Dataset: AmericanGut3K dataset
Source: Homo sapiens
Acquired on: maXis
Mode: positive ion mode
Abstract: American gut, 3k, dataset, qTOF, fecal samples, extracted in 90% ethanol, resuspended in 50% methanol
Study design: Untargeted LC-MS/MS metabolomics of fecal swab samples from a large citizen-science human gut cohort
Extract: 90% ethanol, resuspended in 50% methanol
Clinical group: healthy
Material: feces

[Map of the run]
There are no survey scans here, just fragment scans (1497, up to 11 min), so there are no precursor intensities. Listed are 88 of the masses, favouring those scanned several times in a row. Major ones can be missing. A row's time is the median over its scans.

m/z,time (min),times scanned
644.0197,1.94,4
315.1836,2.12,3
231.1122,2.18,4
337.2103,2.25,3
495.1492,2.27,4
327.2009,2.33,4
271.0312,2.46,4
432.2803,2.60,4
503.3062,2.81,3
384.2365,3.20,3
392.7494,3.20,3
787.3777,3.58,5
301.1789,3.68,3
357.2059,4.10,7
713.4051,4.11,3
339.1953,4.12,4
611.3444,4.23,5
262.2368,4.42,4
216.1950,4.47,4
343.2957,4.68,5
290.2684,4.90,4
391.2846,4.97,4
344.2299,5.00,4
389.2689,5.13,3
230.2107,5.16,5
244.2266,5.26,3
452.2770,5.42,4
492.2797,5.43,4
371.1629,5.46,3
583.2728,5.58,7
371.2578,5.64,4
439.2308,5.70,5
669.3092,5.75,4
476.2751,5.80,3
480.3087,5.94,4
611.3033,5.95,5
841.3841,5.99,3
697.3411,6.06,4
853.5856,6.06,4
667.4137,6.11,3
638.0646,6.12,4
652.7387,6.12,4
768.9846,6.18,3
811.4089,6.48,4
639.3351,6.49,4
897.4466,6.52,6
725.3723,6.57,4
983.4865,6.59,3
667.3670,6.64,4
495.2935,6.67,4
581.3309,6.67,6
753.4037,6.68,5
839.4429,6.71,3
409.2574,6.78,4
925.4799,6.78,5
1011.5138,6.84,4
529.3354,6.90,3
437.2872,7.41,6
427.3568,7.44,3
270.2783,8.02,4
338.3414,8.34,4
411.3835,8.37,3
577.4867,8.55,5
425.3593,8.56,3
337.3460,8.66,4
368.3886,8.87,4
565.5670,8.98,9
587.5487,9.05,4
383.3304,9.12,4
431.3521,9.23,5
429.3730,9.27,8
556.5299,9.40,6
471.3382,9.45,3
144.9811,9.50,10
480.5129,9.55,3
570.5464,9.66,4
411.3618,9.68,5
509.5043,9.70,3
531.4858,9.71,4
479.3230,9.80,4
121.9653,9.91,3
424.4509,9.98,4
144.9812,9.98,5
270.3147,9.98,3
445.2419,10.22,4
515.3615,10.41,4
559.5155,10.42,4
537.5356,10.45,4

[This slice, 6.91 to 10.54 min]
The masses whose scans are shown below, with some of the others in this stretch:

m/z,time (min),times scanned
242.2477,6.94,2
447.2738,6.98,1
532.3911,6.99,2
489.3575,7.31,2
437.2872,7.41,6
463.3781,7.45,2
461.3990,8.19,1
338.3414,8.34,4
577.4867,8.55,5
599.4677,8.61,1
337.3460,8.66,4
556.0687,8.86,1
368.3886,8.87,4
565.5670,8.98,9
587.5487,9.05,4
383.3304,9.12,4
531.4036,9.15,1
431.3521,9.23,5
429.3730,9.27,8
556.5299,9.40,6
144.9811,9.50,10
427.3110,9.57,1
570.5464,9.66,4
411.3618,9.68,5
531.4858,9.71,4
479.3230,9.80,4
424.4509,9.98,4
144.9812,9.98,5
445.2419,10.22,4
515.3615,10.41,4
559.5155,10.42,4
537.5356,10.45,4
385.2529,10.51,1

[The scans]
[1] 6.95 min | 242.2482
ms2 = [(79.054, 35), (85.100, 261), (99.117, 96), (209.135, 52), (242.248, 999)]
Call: Ion formula C15H32NO+; adduct and structure open.
Peak formulas, by exact mass: 242.248 precursor; 99.117 C7H15+; 85.100 C6H13+; 79.054 C6H7+

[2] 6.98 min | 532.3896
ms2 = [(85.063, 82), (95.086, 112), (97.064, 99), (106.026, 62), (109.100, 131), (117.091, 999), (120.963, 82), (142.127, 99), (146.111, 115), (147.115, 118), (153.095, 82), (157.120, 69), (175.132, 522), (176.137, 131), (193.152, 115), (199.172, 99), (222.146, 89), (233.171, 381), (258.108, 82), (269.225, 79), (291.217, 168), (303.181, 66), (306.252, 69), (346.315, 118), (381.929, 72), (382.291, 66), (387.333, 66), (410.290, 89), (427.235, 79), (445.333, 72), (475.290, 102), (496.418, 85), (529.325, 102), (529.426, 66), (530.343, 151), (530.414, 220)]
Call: Fragments with one fitting formula: 117.091 C6H13O2+, 109.100 C8H13+, 95.086 C7H11+.

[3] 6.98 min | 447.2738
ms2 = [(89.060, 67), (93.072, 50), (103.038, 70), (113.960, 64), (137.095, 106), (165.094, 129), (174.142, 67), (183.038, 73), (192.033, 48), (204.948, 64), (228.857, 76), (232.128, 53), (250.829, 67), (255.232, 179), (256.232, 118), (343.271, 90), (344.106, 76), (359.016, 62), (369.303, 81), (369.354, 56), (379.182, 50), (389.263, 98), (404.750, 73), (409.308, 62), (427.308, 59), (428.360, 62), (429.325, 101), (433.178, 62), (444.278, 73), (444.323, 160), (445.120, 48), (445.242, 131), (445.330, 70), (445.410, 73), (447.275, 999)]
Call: Ion formula probably C26H39O6+.

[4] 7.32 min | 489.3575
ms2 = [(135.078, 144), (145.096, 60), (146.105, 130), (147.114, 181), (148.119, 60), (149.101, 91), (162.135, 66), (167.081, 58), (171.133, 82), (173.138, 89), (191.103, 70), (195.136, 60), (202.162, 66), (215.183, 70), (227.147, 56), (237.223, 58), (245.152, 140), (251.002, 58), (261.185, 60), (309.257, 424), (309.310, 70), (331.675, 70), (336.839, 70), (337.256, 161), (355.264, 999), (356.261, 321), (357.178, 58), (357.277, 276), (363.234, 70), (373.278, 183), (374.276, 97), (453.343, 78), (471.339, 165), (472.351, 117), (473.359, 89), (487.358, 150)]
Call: Ion formula C30H49O5+; adduct and structure open.
Peak formulas, by exact mass: 472.351 C30H48O4+•; 357.277 C24H37O2+; 355.264 C24H35O2+; 309.257 C23H33+; 261.185 C17H25O2+; 245.152 C16H21O2+

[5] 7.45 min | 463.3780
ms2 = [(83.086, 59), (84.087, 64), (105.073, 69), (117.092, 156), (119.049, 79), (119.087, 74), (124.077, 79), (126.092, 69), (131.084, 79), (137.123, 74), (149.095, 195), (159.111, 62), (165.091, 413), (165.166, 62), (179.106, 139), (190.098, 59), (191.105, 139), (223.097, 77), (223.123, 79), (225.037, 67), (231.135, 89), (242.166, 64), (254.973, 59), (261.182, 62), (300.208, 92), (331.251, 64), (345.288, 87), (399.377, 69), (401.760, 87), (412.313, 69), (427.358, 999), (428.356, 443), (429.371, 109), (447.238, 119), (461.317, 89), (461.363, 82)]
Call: Ion formula C29H51O4+; adduct and structure open.
Peak formulas, by exact mass: 427.358 C29H47O2+; 223.097 C12H15O4+; 191.105 C12H15O2+; 179.106 C11H15O2+; 165.091 C10H13O2+; 149.095 C10H13O+; 131.084 C10H11+; 119.049 C8H7O+; 117.092 C6H13O2+; 83.086 C6H11+

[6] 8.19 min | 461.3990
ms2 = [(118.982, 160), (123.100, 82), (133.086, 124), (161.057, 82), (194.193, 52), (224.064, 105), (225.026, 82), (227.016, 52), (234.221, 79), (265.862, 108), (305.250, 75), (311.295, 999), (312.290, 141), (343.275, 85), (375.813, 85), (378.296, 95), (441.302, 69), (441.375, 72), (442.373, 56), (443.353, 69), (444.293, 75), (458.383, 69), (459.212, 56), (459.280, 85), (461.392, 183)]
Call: Ion formula probably C30H53O3+.
Peak formulas, by exact mass: 461.392 precursor; 311.295 C20H39O2+
Possible structures for C30H52O3 [M+H]+ (probability): 34% Protopanaxadiol, CC(C)=CCCC(C)(O)C1CCC2(C)C1C(O)CC1C3(C)CCC(O)C(C)(C)C3CCC12C; 3% Panaxadiol, CC1(C)CCCC(C)(C2CCC3(C)C2C(O)CC2C4(C)CCC(O)C(C)(C)C4CCC23C)O1; 63% something else

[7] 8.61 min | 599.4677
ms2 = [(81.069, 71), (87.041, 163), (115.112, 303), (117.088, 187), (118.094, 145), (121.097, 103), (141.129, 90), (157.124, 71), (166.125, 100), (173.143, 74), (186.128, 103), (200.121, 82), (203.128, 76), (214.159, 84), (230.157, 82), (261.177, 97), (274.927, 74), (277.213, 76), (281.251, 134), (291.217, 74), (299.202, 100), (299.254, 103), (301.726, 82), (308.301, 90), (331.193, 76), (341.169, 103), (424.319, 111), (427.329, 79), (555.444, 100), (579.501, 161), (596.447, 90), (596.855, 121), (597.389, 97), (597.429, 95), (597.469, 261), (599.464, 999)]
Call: Ion formula probably C36H64NaO5+. Another ion of the same compound would help confirm this.

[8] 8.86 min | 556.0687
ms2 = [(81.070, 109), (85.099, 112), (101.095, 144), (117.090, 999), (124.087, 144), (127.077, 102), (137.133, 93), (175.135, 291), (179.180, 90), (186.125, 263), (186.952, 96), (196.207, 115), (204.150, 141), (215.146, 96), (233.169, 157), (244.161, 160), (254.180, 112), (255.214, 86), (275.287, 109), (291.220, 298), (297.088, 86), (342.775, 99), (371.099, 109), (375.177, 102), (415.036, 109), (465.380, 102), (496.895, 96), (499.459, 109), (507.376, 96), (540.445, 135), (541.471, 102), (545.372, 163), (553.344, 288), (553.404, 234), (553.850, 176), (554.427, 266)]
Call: Fragments with one fitting formula: 137.133 C10H17+, 81.070 C6H9+.

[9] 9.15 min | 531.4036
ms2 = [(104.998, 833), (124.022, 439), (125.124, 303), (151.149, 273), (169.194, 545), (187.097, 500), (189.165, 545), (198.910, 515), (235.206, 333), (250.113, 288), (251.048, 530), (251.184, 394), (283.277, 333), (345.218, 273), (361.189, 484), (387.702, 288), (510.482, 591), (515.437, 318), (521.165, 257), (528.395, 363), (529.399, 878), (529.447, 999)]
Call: Ion formula probably C30H59O5S+. This scan alone may not settle the call.

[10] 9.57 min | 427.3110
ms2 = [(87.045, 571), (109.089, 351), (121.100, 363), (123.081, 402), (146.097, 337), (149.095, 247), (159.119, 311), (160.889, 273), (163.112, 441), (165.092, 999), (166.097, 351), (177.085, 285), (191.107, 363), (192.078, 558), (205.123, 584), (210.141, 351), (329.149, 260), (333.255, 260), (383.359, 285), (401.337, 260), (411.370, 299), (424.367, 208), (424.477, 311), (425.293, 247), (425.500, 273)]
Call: Fragments with one fitting formula: 165.092 C10H13O2+, 163.112 C11H15O+, 146.097 C10H12N+, 121.100 C9H13+.

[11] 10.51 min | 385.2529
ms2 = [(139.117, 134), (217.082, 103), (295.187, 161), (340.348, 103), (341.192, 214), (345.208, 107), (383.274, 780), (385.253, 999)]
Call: Ion formula probably C20H37N2O3S+. This scan alone may not settle the call.

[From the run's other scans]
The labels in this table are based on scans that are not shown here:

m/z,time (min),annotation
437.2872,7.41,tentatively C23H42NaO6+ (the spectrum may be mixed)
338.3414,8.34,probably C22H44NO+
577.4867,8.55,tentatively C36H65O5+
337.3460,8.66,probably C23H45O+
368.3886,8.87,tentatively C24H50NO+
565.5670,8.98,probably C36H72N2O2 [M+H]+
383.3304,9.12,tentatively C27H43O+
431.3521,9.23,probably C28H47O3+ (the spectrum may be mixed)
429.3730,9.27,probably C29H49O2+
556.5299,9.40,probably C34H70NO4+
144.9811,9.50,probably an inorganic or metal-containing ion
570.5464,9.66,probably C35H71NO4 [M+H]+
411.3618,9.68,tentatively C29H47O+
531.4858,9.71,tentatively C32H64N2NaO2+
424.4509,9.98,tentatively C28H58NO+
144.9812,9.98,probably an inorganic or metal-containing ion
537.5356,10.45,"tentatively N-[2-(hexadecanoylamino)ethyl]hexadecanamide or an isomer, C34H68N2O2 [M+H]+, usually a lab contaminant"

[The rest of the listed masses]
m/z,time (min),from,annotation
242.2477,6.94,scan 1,C15H32NO+
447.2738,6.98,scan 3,tentatively C26H39O6+
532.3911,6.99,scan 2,unknown
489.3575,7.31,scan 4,C30H49O5+
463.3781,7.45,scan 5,C29H51O4+
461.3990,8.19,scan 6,tentatively C30H53O3+
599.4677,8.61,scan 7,tentatively C36H64NaO5+
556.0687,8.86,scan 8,unknown
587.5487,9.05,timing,probably [M+Na]+ of the molecule that gives 565.5670 (C36H72N2O2)
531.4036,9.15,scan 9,tentatively C30H59O5S+
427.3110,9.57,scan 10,unknown
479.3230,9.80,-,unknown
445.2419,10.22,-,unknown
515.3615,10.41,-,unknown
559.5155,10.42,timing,"probably [M+Na]+ of the molecule that gives 537.5356 (tentatively N-[2-(hexadecanoylamino)ethyl]hexadecanamide or an isomer), usually a lab contaminant"
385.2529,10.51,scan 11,tentatively C20H37N2O3S+

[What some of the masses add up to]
- At 8.98 min, 2 masses probably come from one molecule, C36H72N2O2: 565.5670 [M+H]+ and 587.5487 [M+Na]+.
- At 10.45 min, 2 masses probably come from one molecule, tentatively N-[2-(hexadecanoylamino)ethyl]hexadecanamide or an isomer (C34H68N2O2), usually a lab contaminant: 537.5356 [M+H]+ and 559.5155 [M+Na]+.